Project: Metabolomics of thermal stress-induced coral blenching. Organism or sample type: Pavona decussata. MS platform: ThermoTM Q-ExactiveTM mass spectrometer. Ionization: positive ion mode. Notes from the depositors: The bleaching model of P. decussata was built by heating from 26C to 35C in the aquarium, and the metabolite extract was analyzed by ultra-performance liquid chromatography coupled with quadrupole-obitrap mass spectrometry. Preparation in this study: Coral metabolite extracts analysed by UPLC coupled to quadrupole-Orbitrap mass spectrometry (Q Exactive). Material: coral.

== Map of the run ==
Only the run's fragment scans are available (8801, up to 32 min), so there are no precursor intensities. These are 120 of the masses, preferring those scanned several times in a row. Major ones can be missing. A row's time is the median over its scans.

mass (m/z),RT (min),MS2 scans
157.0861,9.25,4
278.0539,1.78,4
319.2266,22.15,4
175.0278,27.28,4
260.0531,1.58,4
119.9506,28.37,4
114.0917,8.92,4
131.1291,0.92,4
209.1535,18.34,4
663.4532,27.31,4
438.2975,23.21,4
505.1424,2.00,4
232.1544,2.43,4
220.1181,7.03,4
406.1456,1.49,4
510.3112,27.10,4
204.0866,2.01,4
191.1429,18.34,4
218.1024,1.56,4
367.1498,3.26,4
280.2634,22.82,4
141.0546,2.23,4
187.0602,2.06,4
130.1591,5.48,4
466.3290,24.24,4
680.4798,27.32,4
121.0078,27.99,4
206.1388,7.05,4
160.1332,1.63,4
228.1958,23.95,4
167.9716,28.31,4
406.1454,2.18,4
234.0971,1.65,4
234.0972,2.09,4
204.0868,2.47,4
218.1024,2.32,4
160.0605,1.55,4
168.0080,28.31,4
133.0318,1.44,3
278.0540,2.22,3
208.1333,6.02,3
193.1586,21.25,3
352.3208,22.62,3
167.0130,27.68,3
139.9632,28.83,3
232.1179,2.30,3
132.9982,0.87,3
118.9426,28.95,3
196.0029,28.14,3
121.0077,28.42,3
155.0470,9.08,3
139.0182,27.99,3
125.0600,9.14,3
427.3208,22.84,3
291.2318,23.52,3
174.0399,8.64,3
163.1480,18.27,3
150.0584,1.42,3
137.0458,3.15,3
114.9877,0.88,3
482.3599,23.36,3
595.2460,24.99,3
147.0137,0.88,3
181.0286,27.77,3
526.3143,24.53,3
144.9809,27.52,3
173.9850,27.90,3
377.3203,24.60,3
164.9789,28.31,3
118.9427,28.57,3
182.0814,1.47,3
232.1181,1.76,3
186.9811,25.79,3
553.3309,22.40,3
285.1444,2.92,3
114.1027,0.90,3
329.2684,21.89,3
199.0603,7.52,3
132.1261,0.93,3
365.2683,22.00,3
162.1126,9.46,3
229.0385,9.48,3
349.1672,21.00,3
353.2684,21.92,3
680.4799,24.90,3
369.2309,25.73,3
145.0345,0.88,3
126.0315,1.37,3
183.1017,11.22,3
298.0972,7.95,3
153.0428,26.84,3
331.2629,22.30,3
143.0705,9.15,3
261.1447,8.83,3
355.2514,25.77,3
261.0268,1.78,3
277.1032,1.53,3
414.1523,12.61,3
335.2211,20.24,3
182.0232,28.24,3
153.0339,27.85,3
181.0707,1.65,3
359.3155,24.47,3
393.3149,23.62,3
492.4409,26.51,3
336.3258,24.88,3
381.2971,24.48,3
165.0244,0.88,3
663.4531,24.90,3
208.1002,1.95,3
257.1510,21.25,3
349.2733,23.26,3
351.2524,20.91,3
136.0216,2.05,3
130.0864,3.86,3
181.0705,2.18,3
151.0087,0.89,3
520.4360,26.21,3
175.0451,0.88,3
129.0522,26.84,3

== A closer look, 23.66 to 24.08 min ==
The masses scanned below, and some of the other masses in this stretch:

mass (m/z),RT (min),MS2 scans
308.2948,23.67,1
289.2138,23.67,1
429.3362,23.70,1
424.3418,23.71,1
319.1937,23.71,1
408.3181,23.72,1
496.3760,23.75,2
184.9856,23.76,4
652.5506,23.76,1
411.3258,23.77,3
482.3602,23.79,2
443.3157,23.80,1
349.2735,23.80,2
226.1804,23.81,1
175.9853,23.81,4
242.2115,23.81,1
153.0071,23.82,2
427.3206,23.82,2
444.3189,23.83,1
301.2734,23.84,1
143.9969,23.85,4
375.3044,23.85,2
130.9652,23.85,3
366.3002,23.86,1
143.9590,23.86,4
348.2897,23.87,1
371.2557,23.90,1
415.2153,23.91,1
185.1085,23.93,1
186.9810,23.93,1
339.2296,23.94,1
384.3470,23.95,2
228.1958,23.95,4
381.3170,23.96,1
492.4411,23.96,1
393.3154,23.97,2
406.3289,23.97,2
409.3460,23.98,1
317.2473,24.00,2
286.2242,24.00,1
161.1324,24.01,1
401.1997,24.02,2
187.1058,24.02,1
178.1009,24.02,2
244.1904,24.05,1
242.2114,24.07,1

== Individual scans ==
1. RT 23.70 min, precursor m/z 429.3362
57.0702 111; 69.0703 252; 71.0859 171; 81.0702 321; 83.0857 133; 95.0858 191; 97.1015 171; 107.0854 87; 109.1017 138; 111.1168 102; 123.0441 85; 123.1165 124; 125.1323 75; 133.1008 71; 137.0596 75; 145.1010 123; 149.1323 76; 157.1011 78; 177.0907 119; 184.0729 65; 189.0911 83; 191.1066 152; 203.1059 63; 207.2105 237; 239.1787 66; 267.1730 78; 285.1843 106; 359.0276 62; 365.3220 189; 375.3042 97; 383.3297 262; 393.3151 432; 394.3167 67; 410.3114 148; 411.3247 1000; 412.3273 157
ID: The ion is C28H45O3+. Confidence 0.99.
Fragment ions:
- 57.0702 = C4H9+
- 69.0703 = C5H9+
- 71.0859 = C5H11+
- 81.0702 = C6H9+
- 83.0857 = C6H11+
- 95.0858 = C7H11+
- 97.1015 = C7H13+
- 107.0854 = C8H11+
- 109.1017 = C8H13+
- 111.1168 = C8H15+
- 123.0441 = C7H7O2+
- 123.1165 = C9H15+
- 125.1323 = C9H17+
- 133.1008 = C10H13+
- 137.0596 = C8H9O2+
- 145.1010 = C11H13+
- 149.1323 = C11H17+
- 157.1011 = C12H13+
- 177.0907 = C11H13O2+
- 189.0911 = C12H13O2+
- 191.1066 = C12H15O2+
- 207.2105 = C15H27+
- 365.3220 = C27H41+ loss of CH2O2 + H2O
- 375.3042 = C28H39+ loss of 3 H2O
- 393.3151 = C28H41O+ loss of 2 H2O

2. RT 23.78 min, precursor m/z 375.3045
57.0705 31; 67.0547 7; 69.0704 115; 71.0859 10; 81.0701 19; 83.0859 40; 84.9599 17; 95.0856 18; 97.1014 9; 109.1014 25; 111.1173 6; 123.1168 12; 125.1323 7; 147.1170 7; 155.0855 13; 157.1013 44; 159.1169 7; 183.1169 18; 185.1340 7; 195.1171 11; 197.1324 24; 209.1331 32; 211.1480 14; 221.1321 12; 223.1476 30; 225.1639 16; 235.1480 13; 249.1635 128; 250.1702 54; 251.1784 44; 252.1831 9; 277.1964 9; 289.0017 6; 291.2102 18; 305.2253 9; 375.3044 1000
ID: The ion is C28H39+. Confidence 1.00.
Fragment ions:
- 57.0705 = C4H9+
- 67.0547 = C5H7+
- 69.0704 = C5H9+
- 71.0859 = C5H11+
- 81.0701 = C6H9+
- 83.0859 = C6H11+
- 95.0856 = C7H11+
- 97.1014 = C7H13+
- 109.1014 = C8H13+
- 111.1173 = C8H15+
- 123.1168 = C9H15+
- 125.1323 = C9H17+
- 147.1170 = C11H15+
- 155.0855 = C12H11+
- 157.1013 = C12H13+
- 159.1169 = C12H15+
- 183.1169 = C14H15+ loss of C14H24
- 195.1171 = C15H15+ loss of C13H24
- 197.1324 = C15H17+ loss of C13H22
- 209.1331 = C16H17+ loss of C12H22
- 211.1480 = C16H19+ loss of C12H20
- 221.1321 = C17H17+ loss of C11H22
- 223.1476 = C17H19+ loss of C11H20
- 225.1639 = C17H21+ loss of C11H18
- 235.1480 = C18H19+ loss of C10H20
- 249.1635 = C19H21+ loss of C9H18
- 277.1964 = C21H25+ loss of C7H14
- 291.2102 = C22H27+ loss of C6H12
- 375.3044 = C28H39+ (precursor)

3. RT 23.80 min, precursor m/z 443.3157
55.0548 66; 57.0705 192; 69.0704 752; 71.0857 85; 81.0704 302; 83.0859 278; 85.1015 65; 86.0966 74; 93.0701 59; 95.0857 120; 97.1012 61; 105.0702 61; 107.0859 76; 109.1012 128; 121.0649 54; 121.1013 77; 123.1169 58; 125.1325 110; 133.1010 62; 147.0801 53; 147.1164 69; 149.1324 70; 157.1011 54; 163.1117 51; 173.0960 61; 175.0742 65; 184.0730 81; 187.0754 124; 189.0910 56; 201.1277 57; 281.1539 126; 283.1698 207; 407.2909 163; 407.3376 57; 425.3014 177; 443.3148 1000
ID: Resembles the [M+H]+ spectrum of Ergosterol peroxide (CC(C)C(C)C=CC(C)C1CCC2C1(C)CCC1C23C=CC2(CC(O)CCC12C)OO3, m/z 429.3363); the precursor differs by +O -H2. So [M+H]+ of C28H42O4. Treat the relationship as a lead only.
Fragment ions:
- 55.0548 = C4H7+
- 57.0705 = C4H9+
- 69.0704 = C5H9+
- 81.0704 = C6H9+
- 83.0859 = C6H11+
- 93.0701 = C7H9+
- 95.0857 = C7H11+
- 97.1012 = C7H13+
- 105.0702 = C8H9+
- 107.0859 = C8H11+
- 109.1012 = C8H13+
- 121.0649 = C8H9O+
- 121.1013 = C9H13+
- 123.1169 = C9H15+
- 133.1010 = C10H13+
- 147.0801 = C10H11O+
- 147.1164 = C11H15+
- 149.1324 = C11H17+
- 157.1011 = C12H13+
- 163.1117 = C11H15O+
- 173.0960 = C12H13O+
- 187.0754 = C12H11O2+
- 189.0910 = C12H13O2+
- 201.1277 = C14H17O+
- 283.1698 = C19H23O2+ loss of C9H20O2
- 443.3148 = C28H43O4+ (precursor)

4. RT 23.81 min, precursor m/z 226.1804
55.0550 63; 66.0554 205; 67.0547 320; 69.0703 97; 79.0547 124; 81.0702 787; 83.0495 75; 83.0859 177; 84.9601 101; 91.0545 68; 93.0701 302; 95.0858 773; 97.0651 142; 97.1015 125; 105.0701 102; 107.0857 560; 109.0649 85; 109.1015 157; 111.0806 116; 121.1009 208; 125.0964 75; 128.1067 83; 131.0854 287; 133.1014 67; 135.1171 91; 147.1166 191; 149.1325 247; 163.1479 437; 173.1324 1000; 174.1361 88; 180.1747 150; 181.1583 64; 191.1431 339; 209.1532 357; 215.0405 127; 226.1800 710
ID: Level 3: related to the [M+H-H2O]+ ion of Brassylic acid, O=C(O)CCCCCCCCCCCC(=O)O, with +HN -O (-0.9840 Da). That gives C13H24NO2+. Likely change: O replaced by NH (such as acid to amide). The formula is firmer than the structure.
Fragment ions:
- 79.0547 = C6H7+ loss of C7H17NO2
- 81.0702 = C6H9+ loss of C7H15NO2
- 83.0495 = C5H7O+ loss of C8H17NO
- 83.0859 = C6H11+ loss of C7H13NO2
- 91.0545 = C7H7+
- 93.0701 = C7H9+ loss of C6H15NO2
- 95.0858 = C7H11+ loss of C6H13NO2
- 97.0651 = C6H9O+ loss of C7H15NO
- 97.1015 = C7H13+ loss of C6H11NO2
- 105.0701 = C8H9+
- 107.0857 = C8H11+ loss of C5H13NO2
- 109.1015 = C8H13+ loss of C5H11NO2
- 111.0806 = C7H11O+ loss of C6H13NO
- 121.1009 = C9H13+ loss of C4H11NO2
- 125.0964 = C8H13O+ loss of C5H11NO
- 128.1067 = C7H14NO+ loss of C6H10O
- 131.0854 = C10H11+
- 135.1171 = C10H15+ loss of C3H9NO2
- 147.1166 = C11H15+
- 149.1325 = C11H17+ loss of C2H7NO2
- 163.1479 = C12H19+ loss of CH5NO2
- 173.1324 = C13H17+ loss of 2 H2O + NH3
- 180.1747 = C12H22N+ loss of CH2O2
- 181.1583 = C12H21O+ loss of CH3NO
- 191.1431 = C13H19O+ loss of H2O + NH3
- 209.1532 = C13H21O2+ loss of NH3
- 226.1800 = C13H24NO2+ (precursor)

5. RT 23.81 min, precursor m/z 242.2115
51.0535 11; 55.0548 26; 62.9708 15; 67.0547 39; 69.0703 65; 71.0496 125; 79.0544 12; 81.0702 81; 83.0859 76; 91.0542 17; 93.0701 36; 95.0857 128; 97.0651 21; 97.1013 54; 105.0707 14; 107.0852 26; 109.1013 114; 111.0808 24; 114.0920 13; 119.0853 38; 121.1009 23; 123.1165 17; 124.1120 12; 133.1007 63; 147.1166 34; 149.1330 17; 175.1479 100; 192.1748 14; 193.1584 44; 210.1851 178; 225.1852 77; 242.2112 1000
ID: The ion is C14H28NO2+. Confidence 1.00.
Fragment ions:
- 55.0548 = C4H7+ loss of C10H21NO2
- 67.0547 = C5H7+ loss of C9H21NO2
- 69.0703 = C5H9+ loss of C9H19NO2
- 71.0496 = C4H7O+ loss of C10H21NO
- 79.0544 = C6H7+
- 81.0702 = C6H9+ loss of C8H19NO2
- 83.0859 = C6H11+ loss of C8H17NO2
- 91.0542 = C7H7+
- 93.0701 = C7H9+
- 95.0857 = C7H11+ loss of C7H17NO2
- 97.0651 = C6H9O+ loss of C8H19NO
- 97.1013 = C7H13+ loss of C7H15NO2
- 105.0707 = C8H9+
- 107.0852 = C8H11+
- 109.1013 = C8H13+ loss of C6H15NO2
- 111.0808 = C7H11O+ loss of C7H17NO
- 114.0920 = C6H12NO+ loss of C8H16O
- 119.0853 = C9H11+
- 121.1009 = C9H13+
- 123.1165 = C9H15+ loss of C5H13NO2
- 124.1120 = C8H14N+ loss of C6H14O2
- 133.1007 = C10H13+
- 147.1166 = C11H15+
- 149.1330 = C11H17+
- 175.1479 = C13H19+
- 192.1748 = C13H22N+
- 193.1584 = C13H21O+
- 210.1851 = C13H24NO+ loss of CH4O
- 225.1852 = C14H25O2+ loss of NH3
- 242.2112 = C14H28NO2+ (precursor)

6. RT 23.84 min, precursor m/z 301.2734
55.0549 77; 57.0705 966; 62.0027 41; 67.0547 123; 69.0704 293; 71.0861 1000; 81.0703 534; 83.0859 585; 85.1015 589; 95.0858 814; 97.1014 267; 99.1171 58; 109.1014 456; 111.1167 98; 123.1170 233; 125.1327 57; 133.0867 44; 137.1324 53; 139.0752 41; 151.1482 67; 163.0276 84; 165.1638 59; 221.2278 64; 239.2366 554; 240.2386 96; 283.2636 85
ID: Likely formula C18H36O3 ([M+H]+, ion C18H37O3+). Confidence 0.99.
Fragment ions:
- 55.0549 = C4H7+
- 57.0705 = C4H9+
- 67.0547 = C5H7+
- 69.0704 = C5H9+
- 71.0861 = C5H11+
- 81.0703 = C6H9+
- 83.0859 = C6H11+
- 85.1015 = C6H13+
- 95.0858 = C7H11+
- 97.1014 = C7H13+
- 99.1171 = C7H15+
- 109.1014 = C8H13+
- 111.1167 = C8H15+ loss of C10H22O3
- 123.1170 = C9H15+
- 125.1327 = C9H17+ loss of C9H20O3
- 137.1324 = C10H17+
- 151.1482 = C11H19+
- 165.1638 = C12H21+
- 239.2366 = C16H31O+ loss of C2H6O2
- 283.2636 = C18H35O2+ loss of H2O
Possible structures for C18H36O3 [M+H]+ (probability):
- 2-Hydroxyethyl palmitate, CCCCCCCCCCCCCCCC(=O)OCCO: 0.50
- 2-hydroxypropyl pentadecanoate, CCCCCCCCCCCCCCC(=O)OCC(C)O: 0.04
- not listed: 0.46

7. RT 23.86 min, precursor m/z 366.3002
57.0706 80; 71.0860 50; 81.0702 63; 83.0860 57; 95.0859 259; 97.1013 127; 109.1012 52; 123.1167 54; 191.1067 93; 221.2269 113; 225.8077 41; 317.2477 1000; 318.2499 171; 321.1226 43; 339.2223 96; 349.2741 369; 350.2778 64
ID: The ion is C22H40NO3+. Confidence 1.00.
Fragment ions:
- 57.0706 = C4H9+
- 71.0860 = C5H11+
- 81.0702 = C6H9+
- 83.0860 = C6H11+
- 95.0859 = C7H11+
- 97.1013 = C7H13+
- 109.1012 = C8H13+
- 123.1167 = C9H15+
- 191.1067 = C12H15O2+
- 221.2269 = C16H29+ loss of C6H11NO3
- 317.2477 = C21H33O2+
- 349.2741 = C22H37O3+ loss of NH3

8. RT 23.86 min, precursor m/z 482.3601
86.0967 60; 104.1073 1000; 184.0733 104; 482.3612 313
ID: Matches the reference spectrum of LPC O-16:0: C24H52NO6P, ion [M+H]+. Compound class: ether lysophosphatidylcholine.
Fragment ions:
- 86.0967 = C5H12N+
- 104.1073 = C5H14NO+
- 184.0733 = C5H15NO4P+
- 482.3612 = C24H53NO6P+ (precursor)

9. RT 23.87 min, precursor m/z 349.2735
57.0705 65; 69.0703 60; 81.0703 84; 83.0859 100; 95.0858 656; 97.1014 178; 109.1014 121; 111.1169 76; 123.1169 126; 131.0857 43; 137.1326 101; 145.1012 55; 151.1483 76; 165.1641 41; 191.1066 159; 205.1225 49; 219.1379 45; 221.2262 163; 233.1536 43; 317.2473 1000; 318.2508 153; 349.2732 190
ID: The ion is C22H37O3+. Confidence 1.00.
Fragment ions:
- 57.0705 = C4H9+
- 69.0703 = C5H9+
- 81.0703 = C6H9+
- 83.0859 = C6H11+
- 95.0858 = C7H11+
- 97.1014 = C7H13+
- 109.1014 = C8H13+
- 111.1169 = C8H15+
- 123.1169 = C9H15+
- 131.0857 = C10H11+
- 137.1326 = C10H17+
- 145.1012 = C11H13+
- 151.1483 = C11H19+ loss of C11H18O3
- 165.1641 = C12H21+ loss of C10H16O3
- 191.1066 = C12H15O2+ loss of C10H22O
- 205.1225 = C13H17O2+ loss of C9H20O
- 219.1379 = C14H19O2+ loss of C8H18O
- 221.2262 = C16H29+ loss of C6H8O3
- 233.1536 = C15H21O2+ loss of C7H16O
- 317.2473 = C21H33O2+ loss of CH4O
- 349.2732 = C22H37O3+ (precursor)

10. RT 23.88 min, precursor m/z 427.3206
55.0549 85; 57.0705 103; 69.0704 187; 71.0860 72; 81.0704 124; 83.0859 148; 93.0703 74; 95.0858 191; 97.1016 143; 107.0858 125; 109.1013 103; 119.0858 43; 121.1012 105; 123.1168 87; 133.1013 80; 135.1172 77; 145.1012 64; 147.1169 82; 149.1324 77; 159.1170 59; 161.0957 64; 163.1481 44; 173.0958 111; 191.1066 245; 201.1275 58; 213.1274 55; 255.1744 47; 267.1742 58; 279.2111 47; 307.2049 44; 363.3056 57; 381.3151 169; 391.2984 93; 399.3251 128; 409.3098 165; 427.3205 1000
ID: The ion is C28H43O3+. Confidence 1.00. Likely class: Steroids and steroid derivatives.
Fragment ions:
- 55.0549 = C4H7+
- 57.0705 = C4H9+
- 69.0704 = C5H9+
- 71.0860 = C5H11+
- 81.0704 = C6H9+
- 83.0859 = C6H11+
- 93.0703 = C7H9+
- 95.0858 = C7H11+
- 97.1016 = C7H13+
- 107.0858 = C8H11+
- 109.1013 = C8H13+
- 119.0858 = C9H11+
- 121.1012 = C9H13+
- 123.1168 = C9H15+
- 133.1013 = C10H13+
- 135.1172 = C10H15+
- 145.1012 = C11H13+
- 147.1169 = C11H15+
- 149.1324 = C11H17+
- 159.1170 = C12H15+
- 161.0957 = C11H13O+
- 163.1481 = C12H19+
- 173.0958 = C12H13O+
- 191.1066 = C12H15O2+
- 201.1275 = C14H17O+
- 213.1274 = C15H17O+
- 255.1744 = C18H23O+ loss of C10H20O2
- 267.1742 = C19H23O+ loss of C9H20O2
- 279.2111 = C21H27+ loss of C7H16O3
- 363.3056 = C27H39+ loss of CH2O2 + H2O
- 381.3151 = C27H41O+ loss of CH2O2
- 399.3251 = C27H43O2+ loss of CO
- 409.3098 = C28H41O2+ loss of H2O
- 427.3205 = C28H43O3+ (precursor)

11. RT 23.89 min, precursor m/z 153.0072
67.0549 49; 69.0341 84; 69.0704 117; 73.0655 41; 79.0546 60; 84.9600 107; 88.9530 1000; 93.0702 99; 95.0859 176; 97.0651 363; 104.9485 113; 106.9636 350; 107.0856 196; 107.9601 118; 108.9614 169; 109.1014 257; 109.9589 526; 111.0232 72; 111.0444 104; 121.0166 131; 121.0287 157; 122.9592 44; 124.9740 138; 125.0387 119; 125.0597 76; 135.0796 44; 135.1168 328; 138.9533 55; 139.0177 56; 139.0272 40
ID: Not annotated.

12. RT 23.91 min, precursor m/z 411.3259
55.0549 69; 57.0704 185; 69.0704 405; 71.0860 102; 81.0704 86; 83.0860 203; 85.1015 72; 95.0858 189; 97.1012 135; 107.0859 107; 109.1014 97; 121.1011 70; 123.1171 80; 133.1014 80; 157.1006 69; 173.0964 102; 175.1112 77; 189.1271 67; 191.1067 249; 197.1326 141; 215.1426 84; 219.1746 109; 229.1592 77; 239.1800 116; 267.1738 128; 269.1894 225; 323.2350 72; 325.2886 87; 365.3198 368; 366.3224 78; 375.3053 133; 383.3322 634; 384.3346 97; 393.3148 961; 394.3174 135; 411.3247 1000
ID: The ion is C28H43O2+. Confidence 1.00. Likely class: Steroids and steroid derivatives.
Fragment ions:
- 55.0549 = C4H7+
- 57.0704 = C4H9+
- 69.0704 = C5H9+
- 71.0860 = C5H11+
- 81.0704 = C6H9+
- 83.0860 = C6H11+
- 85.1015 = C6H13+
- 95.0858 = C7H11+
- 97.1012 = C7H13+
- 107.0859 = C8H11+
- 109.1014 = C8H13+
- 121.1011 = C9H13+
- 123.1171 = C9H15+
- 133.1014 = C10H13+
- 157.1006 = C12H13+
- 173.0964 = C12H13O+
- 175.1112 = C12H15O+
- 189.1271 = C13H17O+
- 191.1067 = C12H15O2+
- 197.1326 = C15H17+
- 215.1426 = C15H19O+ loss of C13H24O
- 219.1746 = C15H23O+ loss of C13H20O
- 229.1592 = C16H21O+ loss of C12H22O
- 239.1800 = C18H23+ loss of C10H20O2
- 325.2886 = C24H37+ loss of C4H6O2
- 365.3198 = C27H41+ loss of CH2O2
- 375.3053 = C28H39+ loss of 2 H2O
- 383.3322 = C27H43O+ loss of CO
- 393.3148 = C28H41O+ loss of H2O
- 411.3247 = C28H43O2+ (precursor)
Possible structures (probability):
- 3beta,5alpha-dihydroxyergosta-7,22-dien-6-one, CC(C)C(C)C=CC(C)C1CCC2C3=CC(=O)C4(O)CC(O)CCC4(C)C3CCC21C as [M+H-H2O]+: 0.09
- CC(C)C(C)C=CC(C)C1CCC2C3=C(CCC21C)C1(C)CCCCC12OC2C3=O as [M+H]+ (in silico): 0.03
- not listed: 0.88

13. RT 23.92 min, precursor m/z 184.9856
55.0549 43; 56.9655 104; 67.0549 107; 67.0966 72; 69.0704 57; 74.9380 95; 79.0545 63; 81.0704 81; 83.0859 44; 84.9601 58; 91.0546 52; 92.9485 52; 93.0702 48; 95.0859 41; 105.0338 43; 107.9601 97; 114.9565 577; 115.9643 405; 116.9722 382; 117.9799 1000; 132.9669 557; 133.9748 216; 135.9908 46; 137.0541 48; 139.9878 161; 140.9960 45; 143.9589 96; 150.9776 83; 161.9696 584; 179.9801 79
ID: Reads as inorganic or metal-containing ion. Confidence 0.80.

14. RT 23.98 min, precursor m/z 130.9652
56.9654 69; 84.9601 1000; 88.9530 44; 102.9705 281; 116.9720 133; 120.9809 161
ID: Reads as inorganic or metal-containing ion. Confidence 0.80.

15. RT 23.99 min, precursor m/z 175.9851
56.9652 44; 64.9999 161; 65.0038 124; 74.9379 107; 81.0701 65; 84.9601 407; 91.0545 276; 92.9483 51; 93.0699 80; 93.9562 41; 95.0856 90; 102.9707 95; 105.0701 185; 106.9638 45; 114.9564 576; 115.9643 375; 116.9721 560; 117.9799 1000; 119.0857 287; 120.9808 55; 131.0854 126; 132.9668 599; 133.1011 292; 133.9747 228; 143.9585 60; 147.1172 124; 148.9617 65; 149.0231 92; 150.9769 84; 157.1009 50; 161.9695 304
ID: Reads as inorganic or metal-containing ion. Confidence 0.80.

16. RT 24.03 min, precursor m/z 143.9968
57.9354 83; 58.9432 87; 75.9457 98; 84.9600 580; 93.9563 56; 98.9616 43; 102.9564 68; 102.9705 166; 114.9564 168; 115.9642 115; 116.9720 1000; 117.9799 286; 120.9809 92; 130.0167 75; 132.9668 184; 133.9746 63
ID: Reads as inorganic or metal-containing ion. Confidence 0.80.

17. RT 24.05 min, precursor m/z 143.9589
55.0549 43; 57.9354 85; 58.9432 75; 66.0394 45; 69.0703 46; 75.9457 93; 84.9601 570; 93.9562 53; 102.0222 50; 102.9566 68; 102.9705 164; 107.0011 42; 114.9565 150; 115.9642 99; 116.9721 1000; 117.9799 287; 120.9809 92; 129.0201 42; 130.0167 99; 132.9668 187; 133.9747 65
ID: Reads as inorganic or metal-containing ion. Confidence 0.80.

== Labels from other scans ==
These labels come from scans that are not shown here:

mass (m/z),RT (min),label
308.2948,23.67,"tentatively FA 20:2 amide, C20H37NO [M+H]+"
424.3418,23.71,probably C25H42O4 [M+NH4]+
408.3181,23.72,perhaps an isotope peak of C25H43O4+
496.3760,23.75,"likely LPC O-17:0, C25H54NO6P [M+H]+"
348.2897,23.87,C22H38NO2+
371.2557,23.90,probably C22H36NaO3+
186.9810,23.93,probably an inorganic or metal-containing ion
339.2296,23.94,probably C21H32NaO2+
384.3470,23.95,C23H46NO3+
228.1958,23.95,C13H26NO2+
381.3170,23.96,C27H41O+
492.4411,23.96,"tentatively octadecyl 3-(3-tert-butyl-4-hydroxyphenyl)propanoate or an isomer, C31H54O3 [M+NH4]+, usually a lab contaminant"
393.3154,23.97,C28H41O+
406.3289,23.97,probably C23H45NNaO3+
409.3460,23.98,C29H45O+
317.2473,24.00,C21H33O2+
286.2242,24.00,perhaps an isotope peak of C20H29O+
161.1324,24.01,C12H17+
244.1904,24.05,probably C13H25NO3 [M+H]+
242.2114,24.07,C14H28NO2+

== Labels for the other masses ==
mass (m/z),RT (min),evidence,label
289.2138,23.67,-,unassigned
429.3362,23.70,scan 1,C28H45O3+
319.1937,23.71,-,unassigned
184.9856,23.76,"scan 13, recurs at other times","probably an inorganic or metal-containing ion (perhaps background, or a peak's tail)"
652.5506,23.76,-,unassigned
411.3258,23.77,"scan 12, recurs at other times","C28H43O2+ (perhaps background, or a peak's tail)"
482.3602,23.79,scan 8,"putatively LPC O-16:0, C24H52NO6P [M+H]+"
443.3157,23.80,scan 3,probably C28H42O4 [M+H]+
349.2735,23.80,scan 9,C22H37O3+
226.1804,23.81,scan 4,C13H24NO2+
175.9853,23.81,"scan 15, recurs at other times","probably an inorganic or metal-containing ion (perhaps background, or a peak's tail)"
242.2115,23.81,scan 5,C14H28NO2+
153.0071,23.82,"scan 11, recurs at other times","unassigned (perhaps background, or a peak's tail)"
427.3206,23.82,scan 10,C28H43O3+
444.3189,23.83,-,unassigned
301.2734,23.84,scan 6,probably C18H36O3 [M+H]+
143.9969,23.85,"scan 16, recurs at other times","probably an inorganic or metal-containing ion (perhaps background, or a peak's tail)"
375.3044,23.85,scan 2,C28H39+
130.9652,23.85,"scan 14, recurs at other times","probably an inorganic or metal-containing ion (perhaps background, or a peak's tail)"
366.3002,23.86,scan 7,C22H40NO3+
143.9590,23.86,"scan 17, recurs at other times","probably an inorganic or metal-containing ion (perhaps background, or a peak's tail)"
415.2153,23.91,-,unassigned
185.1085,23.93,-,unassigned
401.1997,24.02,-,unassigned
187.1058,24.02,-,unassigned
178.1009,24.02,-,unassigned